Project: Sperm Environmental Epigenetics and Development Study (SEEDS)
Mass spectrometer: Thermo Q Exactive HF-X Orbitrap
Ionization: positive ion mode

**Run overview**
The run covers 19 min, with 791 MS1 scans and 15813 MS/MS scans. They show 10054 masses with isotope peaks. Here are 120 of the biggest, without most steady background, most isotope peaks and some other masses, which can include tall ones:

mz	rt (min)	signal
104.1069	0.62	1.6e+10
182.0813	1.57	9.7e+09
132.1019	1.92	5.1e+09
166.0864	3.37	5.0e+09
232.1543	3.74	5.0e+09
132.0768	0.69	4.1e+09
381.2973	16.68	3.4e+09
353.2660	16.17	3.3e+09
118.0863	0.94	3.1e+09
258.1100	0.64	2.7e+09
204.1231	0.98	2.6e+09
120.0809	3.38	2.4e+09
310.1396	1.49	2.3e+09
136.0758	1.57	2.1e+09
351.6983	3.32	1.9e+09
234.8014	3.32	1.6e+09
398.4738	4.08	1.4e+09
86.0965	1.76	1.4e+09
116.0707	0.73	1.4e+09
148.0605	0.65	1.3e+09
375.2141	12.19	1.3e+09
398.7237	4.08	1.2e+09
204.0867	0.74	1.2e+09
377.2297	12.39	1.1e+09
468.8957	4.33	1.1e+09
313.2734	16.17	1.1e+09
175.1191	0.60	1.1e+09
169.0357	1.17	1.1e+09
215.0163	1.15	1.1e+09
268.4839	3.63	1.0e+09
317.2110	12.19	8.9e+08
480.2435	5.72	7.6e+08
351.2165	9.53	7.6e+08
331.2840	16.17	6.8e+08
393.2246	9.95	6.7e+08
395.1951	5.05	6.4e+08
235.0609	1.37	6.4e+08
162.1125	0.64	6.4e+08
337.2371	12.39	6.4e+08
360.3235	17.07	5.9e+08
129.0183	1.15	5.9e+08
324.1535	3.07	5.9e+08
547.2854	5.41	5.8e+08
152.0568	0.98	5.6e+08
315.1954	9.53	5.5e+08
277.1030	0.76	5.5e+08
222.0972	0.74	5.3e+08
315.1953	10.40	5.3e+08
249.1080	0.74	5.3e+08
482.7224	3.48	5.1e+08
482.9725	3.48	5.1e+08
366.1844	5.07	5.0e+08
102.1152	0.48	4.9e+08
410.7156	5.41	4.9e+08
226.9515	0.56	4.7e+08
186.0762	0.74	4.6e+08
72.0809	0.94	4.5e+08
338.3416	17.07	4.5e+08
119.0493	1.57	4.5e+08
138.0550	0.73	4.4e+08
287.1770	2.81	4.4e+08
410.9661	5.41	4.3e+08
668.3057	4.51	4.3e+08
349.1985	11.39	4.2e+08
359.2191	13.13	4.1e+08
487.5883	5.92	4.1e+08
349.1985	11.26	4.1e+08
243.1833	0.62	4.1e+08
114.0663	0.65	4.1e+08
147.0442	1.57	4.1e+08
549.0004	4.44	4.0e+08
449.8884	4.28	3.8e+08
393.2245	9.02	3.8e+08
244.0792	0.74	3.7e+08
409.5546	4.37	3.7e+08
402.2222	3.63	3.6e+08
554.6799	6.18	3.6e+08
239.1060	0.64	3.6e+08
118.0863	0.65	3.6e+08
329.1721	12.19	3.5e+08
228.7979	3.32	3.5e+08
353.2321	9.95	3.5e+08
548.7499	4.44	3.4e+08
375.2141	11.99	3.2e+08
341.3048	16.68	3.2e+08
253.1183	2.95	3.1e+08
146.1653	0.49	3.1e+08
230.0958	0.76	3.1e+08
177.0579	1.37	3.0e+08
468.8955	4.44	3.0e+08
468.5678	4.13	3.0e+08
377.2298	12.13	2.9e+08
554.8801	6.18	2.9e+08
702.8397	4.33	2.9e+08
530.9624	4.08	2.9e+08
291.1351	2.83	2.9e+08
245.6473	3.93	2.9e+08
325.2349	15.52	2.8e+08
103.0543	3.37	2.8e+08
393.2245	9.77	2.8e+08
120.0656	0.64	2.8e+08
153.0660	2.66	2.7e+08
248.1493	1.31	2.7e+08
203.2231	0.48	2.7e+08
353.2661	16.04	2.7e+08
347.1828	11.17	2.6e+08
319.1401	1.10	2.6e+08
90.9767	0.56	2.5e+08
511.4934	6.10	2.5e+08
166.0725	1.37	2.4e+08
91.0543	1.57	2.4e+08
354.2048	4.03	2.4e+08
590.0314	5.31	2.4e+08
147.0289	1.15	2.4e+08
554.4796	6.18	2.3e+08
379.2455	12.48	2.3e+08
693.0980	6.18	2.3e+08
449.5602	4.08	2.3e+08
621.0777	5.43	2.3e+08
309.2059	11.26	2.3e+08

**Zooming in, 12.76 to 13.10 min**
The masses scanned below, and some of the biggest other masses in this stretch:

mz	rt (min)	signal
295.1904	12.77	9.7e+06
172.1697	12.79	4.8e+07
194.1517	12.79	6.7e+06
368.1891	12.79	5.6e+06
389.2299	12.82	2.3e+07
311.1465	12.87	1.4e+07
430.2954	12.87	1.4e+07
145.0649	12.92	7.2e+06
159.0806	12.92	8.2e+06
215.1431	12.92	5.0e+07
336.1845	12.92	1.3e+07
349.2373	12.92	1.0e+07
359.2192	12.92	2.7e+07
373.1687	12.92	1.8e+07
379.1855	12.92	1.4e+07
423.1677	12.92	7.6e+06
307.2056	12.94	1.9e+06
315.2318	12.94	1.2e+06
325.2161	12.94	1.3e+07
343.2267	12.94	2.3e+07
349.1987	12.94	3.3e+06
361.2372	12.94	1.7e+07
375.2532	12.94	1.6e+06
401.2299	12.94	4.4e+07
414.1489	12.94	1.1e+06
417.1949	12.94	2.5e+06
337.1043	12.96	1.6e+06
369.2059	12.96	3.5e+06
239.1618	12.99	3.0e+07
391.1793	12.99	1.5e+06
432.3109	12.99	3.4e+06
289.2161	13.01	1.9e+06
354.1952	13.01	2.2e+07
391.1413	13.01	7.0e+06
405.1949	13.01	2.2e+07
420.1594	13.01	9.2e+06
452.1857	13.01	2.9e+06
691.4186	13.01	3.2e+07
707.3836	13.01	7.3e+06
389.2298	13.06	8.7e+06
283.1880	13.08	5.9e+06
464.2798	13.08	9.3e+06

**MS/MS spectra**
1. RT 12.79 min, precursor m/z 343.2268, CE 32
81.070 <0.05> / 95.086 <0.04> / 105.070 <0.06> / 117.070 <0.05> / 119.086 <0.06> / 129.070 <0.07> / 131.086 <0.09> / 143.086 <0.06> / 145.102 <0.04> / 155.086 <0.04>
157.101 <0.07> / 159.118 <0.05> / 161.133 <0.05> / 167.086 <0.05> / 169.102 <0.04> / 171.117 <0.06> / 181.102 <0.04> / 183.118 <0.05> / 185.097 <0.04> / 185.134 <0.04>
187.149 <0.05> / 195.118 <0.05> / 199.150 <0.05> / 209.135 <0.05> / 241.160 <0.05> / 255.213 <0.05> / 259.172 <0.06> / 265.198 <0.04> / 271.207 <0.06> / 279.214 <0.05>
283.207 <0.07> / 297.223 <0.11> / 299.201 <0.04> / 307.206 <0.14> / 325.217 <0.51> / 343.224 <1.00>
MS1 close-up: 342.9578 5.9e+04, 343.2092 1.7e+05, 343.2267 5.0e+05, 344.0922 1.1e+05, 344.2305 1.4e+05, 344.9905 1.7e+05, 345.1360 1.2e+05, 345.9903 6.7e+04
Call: Neutral losses: H2O to 325.217, 2 H2O to 307.206. Formula candidates: C22H31O3+ 0.97. Assuming C22H31O3+: fragment formulas: 325.217 C22H29O2+, 307.206 C22H27O+, 299.201 C20H27O2+, 241.160 C17H21O+, 195.118 C15H15+, 187.149 C14H19+, 183.118 C14H15+, 181.102 C14H13+, 171.117 C13H15+, 169.102 C13H13+, 167.086 C13H11+, 161.133 C12H17+, 159.118 C12H15+, 157.101 C12H13+, 155.086 C12H11+, 143.086 C11H11+, 131.086 C10H11+, 129.070 C10H9+, 119.086 C9H11+, 117.070 C9H9+, 105.070 C8H9+, 95.086 C7H11+, 81.070 C6H9+.

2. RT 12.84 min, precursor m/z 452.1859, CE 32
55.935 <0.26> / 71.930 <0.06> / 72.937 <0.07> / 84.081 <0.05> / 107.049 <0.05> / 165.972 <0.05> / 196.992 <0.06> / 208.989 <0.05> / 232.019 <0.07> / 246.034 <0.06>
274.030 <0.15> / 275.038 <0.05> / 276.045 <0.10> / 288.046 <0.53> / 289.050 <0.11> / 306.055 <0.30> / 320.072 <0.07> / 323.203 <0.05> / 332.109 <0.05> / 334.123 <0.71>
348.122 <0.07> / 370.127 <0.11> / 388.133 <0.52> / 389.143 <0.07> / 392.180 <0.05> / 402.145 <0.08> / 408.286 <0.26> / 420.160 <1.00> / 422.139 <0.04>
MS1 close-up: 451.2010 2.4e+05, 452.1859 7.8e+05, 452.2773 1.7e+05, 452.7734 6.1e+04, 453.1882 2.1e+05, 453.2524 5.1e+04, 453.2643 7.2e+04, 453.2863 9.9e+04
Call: Likely iron adduct ion: FeC17H37N4O4Cl+. A better scan would help confirm this. Confidence 0.74.

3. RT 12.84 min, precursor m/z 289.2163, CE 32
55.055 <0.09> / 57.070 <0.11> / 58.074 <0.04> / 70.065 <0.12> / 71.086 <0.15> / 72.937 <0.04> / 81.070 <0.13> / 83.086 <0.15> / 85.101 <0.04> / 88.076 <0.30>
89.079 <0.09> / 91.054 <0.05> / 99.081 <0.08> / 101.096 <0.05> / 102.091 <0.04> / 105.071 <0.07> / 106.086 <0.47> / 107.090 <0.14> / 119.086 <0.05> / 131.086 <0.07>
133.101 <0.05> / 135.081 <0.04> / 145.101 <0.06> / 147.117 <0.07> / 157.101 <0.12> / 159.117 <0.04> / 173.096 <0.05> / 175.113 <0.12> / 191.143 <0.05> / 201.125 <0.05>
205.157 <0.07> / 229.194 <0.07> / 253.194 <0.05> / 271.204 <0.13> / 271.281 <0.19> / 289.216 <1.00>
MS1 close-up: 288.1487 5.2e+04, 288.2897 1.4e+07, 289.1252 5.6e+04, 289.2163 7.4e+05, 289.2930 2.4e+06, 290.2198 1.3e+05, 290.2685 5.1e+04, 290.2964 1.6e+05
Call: Low-mass fragments fit 159.117 C12H15+, 157.101 C12H13+, 147.117 C11H15+, 145.101 C11H13+, 131.086 C10H11+, 119.086 C9H11+, 101.096 C6H13O+, 99.081 C6H11O+, 91.054 C7H7+, 88.076 C4H10NO+, 85.101 C6H13+, 83.086 C6H11+, 81.070 C6H9+, 71.086 C5H11+, 70.065 C4H8N+, 57.070 C4H9+, 55.055 C4H7+. Often a marker: 70.065 (proline immonium); isomers are possible. The spectrum may be mixed.

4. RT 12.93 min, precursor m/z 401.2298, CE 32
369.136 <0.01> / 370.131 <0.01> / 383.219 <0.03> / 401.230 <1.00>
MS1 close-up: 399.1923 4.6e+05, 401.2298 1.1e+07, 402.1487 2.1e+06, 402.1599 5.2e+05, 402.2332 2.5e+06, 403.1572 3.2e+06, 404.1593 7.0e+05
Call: Ion formula probably C22H34NaO5+. Confidence 0.82.
Peaks:
m/z 383.219 C22H32NaO4+
m/z 401.230 C22H34NaO5+ (precursor)

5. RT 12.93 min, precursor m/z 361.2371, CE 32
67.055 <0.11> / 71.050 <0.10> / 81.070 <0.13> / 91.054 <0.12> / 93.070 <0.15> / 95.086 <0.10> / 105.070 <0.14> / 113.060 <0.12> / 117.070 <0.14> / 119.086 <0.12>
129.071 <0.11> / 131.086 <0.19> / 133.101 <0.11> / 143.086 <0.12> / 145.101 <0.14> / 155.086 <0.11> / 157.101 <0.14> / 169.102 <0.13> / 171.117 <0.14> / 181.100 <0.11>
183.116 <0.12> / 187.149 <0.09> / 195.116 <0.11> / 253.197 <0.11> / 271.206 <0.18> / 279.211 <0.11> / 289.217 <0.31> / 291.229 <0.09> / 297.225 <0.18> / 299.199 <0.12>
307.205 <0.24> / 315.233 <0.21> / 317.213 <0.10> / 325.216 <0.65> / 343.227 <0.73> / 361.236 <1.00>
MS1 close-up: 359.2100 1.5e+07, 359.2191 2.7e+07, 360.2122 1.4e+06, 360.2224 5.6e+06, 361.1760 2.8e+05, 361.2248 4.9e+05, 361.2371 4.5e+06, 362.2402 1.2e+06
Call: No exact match. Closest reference: Prostaglandin E2, CCCCCC(O)C=CC1C(O)CC(=O)C1CC=CCCCC(=O)O ([M+H-H2O]+ 335.2217), shifted by +26.0157 (+C2H2). That gives C22H33O4+. Treat the relationship as a lead only.
Peaks:
m/z 67.055 C5H7+
m/z 81.070 C6H9+
m/z 91.054 C7H7+
m/z 93.070 C7H9+
m/z 95.086 C7H11+
m/z 105.070 C8H9+
m/z 117.070 C9H9+
m/z 119.086 C9H11+
m/z 131.086 C10H11+
m/z 133.101 C10H13+
m/z 143.086 C11H11+
m/z 145.101 C11H13+
m/z 157.101 C12H13+
m/z 169.102 C13H13+
m/z 171.117 C13H15+
m/z 183.116 C14H15+
m/z 187.149 C14H19+
m/z 271.206 C19H27O+
m/z 279.211 C21H27+
m/z 289.217 C19H29O2+
m/z 307.205 C22H27O+
m/z 315.233 C21H31O2+
m/z 325.216 C22H29O2+
m/z 343.227 C22H31O3+
m/z 361.236 C22H33O4+ (precursor)

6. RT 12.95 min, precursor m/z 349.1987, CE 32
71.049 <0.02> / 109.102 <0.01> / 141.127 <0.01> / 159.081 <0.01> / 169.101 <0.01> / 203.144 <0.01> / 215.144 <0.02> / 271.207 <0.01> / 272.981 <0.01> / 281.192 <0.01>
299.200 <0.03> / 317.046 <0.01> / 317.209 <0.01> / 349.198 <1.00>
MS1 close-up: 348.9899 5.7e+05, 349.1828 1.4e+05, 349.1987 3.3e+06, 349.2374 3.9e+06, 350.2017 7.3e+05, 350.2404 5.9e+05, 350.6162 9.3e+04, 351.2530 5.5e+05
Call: Low-mass fragments fit 169.101 C13H13+, 141.127 C9H17O+, 109.102 C8H13+, 71.049 C4H7O+. The spectrum may be mixed.

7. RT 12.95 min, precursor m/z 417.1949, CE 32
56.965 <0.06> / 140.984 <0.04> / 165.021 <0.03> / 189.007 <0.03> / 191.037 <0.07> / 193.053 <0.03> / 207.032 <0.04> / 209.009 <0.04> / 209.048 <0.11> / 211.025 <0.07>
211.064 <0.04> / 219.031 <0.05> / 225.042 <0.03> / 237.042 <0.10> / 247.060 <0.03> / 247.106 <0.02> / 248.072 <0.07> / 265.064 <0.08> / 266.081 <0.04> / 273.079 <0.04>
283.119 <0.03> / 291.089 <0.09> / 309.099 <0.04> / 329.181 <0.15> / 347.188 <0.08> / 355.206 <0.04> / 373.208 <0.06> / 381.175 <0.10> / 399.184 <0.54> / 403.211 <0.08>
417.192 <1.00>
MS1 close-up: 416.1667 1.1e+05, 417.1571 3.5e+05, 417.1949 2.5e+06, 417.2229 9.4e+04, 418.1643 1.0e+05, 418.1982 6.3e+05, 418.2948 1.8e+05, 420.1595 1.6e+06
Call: Likely calcium adduct ion: CaC14H37N2O7S+. Confidence 0.50.

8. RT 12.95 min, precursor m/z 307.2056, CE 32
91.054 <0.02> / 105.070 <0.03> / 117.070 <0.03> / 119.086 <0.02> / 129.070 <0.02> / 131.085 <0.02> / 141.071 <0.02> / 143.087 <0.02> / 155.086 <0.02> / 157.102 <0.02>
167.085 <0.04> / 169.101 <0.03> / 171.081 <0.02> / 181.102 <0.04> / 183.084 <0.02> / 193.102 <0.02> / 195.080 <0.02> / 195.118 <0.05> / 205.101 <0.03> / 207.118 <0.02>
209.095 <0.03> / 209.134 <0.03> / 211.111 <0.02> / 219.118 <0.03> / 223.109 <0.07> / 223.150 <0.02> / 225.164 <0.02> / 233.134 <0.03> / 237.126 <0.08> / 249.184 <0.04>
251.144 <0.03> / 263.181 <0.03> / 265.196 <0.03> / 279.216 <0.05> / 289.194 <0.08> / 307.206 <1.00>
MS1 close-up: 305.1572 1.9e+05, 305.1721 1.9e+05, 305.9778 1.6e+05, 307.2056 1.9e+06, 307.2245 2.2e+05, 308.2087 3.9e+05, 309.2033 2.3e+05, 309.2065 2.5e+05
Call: Comes out with scan 5, whose fragments include this mass, so it may be a piece formed before the scan. Without that clue: Ion formula probably C22H27O+. Confidence 0.50.
Peaks:
m/z 91.054 C7H7+
m/z 105.070 C8H9+
m/z 117.070 C9H9+
m/z 119.086 C9H11+
m/z 129.070 C10H9+
m/z 131.085 C10H11+
m/z 141.071 C11H9+
m/z 143.087 C11H11+
m/z 155.086 C12H11+
m/z 167.085 C13H11+
m/z 169.101 C13H13+
m/z 171.081 C12H11O+
m/z 181.102 C14H13+
m/z 193.102 C15H13+
m/z 195.080 C14H11O+
m/z 195.118 C15H15+
m/z 205.101 C16H13+
m/z 207.118 C16H15+
m/z 209.095 C15H13O+
m/z 219.118 C17H15+
m/z 225.164 C17H21+
m/z 251.144 C18H19O+
m/z 265.196 C20H25+
m/z 289.194 C22H25+
m/z 307.206 C22H27O+ (precursor)

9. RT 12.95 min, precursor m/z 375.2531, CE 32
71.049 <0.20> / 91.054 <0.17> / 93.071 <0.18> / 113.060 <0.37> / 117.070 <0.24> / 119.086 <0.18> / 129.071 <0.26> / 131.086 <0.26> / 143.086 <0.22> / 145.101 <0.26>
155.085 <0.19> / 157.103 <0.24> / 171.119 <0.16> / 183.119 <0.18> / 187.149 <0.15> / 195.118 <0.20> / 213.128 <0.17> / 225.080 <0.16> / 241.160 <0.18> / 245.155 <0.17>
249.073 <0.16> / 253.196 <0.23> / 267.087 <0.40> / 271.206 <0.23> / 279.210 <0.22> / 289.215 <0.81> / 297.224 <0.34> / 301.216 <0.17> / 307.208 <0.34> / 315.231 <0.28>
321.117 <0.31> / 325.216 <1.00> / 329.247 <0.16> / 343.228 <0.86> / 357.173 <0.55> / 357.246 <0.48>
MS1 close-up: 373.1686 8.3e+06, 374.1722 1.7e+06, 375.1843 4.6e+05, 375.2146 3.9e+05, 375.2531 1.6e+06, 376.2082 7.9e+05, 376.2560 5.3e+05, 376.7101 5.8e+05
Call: Composition C23H35O4+; not identified further. Confidence 0.98.
Peaks:
m/z 71.049 C4H7O+
m/z 91.054 C7H7+
m/z 93.071 C7H9+
m/z 113.060 C6H9O2+
m/z 117.070 C9H9+
m/z 119.086 C9H11+
m/z 129.071 C10H9+
m/z 131.086 C10H11+
m/z 143.086 C11H11+
m/z 145.101 C11H13+
m/z 155.085 C12H11+
m/z 187.149 C14H19+
m/z 213.128 C15H17O+
m/z 241.160 C17H21O+
m/z 245.155 C16H21O2+
m/z 253.196 C19H25+
m/z 271.206 C19H27O+
m/z 279.210 C21H27+
m/z 301.216 C20H29O2+
m/z 325.216 C22H29O2+
m/z 329.247 C22H33O2+
m/z 343.228 C22H31O3+

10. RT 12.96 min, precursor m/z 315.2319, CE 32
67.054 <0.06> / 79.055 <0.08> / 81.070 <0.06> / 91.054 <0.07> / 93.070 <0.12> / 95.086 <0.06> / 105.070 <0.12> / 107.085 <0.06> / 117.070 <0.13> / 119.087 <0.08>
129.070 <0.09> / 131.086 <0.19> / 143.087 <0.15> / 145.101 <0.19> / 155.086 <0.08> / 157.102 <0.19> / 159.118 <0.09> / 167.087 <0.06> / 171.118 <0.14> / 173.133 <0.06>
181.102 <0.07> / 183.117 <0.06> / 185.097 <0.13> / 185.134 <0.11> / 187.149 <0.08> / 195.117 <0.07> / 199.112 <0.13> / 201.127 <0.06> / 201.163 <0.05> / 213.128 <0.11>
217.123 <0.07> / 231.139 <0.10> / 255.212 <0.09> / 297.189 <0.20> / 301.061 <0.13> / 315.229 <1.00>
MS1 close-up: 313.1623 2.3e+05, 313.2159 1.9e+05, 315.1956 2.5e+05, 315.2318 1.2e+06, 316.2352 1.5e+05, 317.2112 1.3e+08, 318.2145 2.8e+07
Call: Appears at about the same time as scan 5, whose fragments include this mass, so it may be a piece broken off in the ion source. Without that clue: Neutral losses: C2H4O2 to 255.212. Low-mass fragments fit 173.133 C13H17+, 171.118 C13H15+, 157.102 C12H13+, 155.086 C12H11+, 145.101 C11H13+, 131.086 C10H11+, 129.070 C10H9+, 117.070 C9H9+, 107.085 C8H11+, 105.070 C8H9+, 95.086 C7H11+, 93.070 C7H9+, 91.054 C7H7+, 81.070 C6H9+, 79.055 C6H7+, 67.054 C5H7+. Often a marker: 91.054 (benzyl or tropylium); isomers are possible.

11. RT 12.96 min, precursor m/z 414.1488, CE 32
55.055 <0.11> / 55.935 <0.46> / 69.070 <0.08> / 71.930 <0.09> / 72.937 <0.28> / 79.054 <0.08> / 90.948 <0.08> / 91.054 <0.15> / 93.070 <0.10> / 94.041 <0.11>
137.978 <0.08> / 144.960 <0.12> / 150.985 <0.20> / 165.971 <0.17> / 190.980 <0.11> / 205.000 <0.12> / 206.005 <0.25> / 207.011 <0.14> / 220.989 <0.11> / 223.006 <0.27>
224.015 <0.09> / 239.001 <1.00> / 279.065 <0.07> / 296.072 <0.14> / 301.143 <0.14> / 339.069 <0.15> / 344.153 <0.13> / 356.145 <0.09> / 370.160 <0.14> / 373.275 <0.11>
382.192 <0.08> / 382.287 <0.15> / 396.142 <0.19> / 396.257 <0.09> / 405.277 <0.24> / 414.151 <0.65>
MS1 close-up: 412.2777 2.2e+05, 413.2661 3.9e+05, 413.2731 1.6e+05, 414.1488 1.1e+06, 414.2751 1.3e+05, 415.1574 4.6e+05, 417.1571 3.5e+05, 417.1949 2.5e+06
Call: Likely iron adduct ion: FeC14H34N2O6S+. Confidence 0.55.

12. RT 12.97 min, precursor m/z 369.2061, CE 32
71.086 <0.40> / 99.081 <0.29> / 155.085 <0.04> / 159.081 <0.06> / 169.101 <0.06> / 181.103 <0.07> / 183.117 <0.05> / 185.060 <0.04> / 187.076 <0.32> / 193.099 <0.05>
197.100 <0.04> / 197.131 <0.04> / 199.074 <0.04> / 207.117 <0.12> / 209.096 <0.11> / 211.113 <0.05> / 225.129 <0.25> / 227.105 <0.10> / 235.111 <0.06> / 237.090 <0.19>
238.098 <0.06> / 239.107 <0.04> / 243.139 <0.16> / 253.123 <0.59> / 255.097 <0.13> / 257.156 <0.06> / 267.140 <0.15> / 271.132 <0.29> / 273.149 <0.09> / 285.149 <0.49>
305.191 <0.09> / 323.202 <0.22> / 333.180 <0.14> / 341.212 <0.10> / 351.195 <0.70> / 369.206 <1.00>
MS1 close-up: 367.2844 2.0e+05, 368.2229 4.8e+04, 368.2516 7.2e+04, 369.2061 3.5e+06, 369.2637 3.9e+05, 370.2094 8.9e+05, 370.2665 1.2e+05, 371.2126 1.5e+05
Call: Composition C23H29O4+; not identified further. Confidence 0.99.
Peaks:
m/z 71.086 C5H11+
m/z 99.081 C6H11O+
m/z 155.085 C12H11+
m/z 159.081 C11H11O+
m/z 169.101 C13H13+
m/z 183.117 C14H15+
m/z 185.060 C12H9O2+
m/z 187.076 C12H11O2+
m/z 207.117 C16H15+
m/z 209.096 C15H13O+
m/z 211.113 C15H15O+
m/z 235.111 C17H15O+
m/z 237.090 C16H13O2+
m/z 239.107 C16H15O2+
m/z 243.139 C16H19O2+
m/z 253.123 C17H17O2+
m/z 273.149 C17H21O3+
m/z 285.149 C18H21O3+
m/z 305.191 C22H25O+
m/z 323.202 C22H27O2+
m/z 341.212 C22H29O3+
m/z 351.195 C23H27O3+
m/z 369.206 C23H29O4+ (precursor)

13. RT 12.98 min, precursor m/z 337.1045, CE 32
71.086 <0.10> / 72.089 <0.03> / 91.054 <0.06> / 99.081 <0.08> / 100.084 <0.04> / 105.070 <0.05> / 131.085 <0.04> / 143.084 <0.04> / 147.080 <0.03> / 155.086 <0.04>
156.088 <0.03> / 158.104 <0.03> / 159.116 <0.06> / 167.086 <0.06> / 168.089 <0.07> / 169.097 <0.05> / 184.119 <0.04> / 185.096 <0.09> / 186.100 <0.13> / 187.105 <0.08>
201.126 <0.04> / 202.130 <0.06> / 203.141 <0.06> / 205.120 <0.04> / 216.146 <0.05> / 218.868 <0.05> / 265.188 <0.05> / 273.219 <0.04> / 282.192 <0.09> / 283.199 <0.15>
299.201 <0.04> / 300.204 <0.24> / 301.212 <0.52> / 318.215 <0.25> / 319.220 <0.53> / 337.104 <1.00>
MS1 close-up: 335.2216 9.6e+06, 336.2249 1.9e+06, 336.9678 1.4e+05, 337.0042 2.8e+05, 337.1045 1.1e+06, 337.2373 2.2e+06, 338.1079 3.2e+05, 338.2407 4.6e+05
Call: Composition C18H18NaO5+; not identified further. This ion alone may not settle the call. Some main peaks are unassigned, so the spectrum may be mixed. The spectrum may be mixed.

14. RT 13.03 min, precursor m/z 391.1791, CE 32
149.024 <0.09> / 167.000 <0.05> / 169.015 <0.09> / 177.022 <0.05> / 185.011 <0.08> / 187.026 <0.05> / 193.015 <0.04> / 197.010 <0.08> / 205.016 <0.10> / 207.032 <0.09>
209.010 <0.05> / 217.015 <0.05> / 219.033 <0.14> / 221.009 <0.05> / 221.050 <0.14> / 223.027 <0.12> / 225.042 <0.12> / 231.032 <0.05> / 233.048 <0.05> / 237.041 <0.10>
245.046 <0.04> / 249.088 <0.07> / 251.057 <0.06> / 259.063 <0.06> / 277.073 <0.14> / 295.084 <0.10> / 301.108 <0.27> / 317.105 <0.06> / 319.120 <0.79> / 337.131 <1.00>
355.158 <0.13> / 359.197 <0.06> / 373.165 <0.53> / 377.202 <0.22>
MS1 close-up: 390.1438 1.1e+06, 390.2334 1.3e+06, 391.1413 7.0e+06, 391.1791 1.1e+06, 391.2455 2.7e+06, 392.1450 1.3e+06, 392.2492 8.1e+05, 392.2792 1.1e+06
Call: Likely metal adduct ion. Confidence 0.68. The spectrum may be mixed.

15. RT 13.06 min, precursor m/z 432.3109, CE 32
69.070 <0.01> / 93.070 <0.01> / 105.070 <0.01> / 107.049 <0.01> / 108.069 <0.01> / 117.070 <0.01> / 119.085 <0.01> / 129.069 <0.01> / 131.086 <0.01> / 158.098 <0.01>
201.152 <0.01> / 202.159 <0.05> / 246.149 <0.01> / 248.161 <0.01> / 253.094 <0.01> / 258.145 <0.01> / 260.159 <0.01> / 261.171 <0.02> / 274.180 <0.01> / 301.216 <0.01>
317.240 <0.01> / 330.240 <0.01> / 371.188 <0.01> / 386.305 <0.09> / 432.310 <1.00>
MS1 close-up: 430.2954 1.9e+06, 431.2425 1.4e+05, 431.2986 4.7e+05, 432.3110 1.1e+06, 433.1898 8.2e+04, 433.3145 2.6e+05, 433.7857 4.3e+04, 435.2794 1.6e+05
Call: C26H42NO4+; most likely C26H41NO4 as [M+H]+. No structure assigned. Confidence 0.82.
Peaks:
m/z 69.070 C5H9+
m/z 93.070 C7H9+
m/z 105.070 C8H9+
m/z 107.049 C7H7O+
m/z 117.070 C9H9+
m/z 119.085 C9H11+
m/z 129.069 C10H9+
m/z 131.086 C10H11+
m/z 201.152 C14H19N+•
m/z 202.159 C14H20N+
m/z 246.149 C15H20NO2+
m/z 274.180 C17H24NO2+
m/z 301.216 C20H29O2+
m/z 386.305 C25H40NO2+
m/z 432.310 C26H42NO4+ (precursor)

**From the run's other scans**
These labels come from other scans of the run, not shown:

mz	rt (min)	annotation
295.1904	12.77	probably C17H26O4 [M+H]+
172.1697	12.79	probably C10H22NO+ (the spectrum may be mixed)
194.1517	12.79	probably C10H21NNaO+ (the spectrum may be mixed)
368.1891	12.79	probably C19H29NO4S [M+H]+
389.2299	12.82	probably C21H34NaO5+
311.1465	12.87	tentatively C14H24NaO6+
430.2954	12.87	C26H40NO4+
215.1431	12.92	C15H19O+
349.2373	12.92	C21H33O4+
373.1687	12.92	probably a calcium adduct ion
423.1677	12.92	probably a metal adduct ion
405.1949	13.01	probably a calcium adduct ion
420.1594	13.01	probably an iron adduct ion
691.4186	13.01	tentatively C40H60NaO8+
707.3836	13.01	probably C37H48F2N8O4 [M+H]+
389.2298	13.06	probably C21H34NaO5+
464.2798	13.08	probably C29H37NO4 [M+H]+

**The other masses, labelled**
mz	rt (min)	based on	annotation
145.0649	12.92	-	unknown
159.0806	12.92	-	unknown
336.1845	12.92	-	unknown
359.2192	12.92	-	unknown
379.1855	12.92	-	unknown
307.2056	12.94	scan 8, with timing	C22H27O+, probably an in-source fragment of the molecule that gives 361.2372 (C22H32O4)
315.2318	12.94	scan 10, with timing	probably an in-source fragment of the molecule that gives 361.2372 (C22H32O4)
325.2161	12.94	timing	probably [M+H-2H2O]+ of the molecule that gives 361.2372 (C22H32O4)
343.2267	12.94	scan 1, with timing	probably [M+H-H2O]+ of the molecule that gives 361.2372 (C22H32O4)
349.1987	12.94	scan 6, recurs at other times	unknown (perhaps background, or a peak's tail)
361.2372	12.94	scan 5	C22H33O4+, which with 343.2267, 325.2161, 307.2056 and 315.2318 fits [M+H]+ of C22H32O4
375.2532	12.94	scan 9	C23H35O4+
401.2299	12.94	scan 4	tentatively C22H34NaO5+
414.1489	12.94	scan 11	probably an iron adduct ion
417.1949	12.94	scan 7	probably a calcium adduct ion
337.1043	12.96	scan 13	probably C18H18NaO5+ (the spectrum may be mixed)
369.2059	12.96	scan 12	C23H29O4+
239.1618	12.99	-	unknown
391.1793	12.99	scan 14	probably a metal adduct ion
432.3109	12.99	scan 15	probably C26H41NO4 [M+H]+
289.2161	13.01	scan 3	unknown
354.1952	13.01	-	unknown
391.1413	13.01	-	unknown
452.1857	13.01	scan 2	probably an iron adduct ion
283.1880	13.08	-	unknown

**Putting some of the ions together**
- At 12.94 min, 5 masses probably come from one molecule, C22H32O4: 361.2372 [M+H]+, 343.2267 [M+H-H2O]+, 325.2161 [M+H-2H2O]+, 307.2056 fragment and 315.2318 fragment.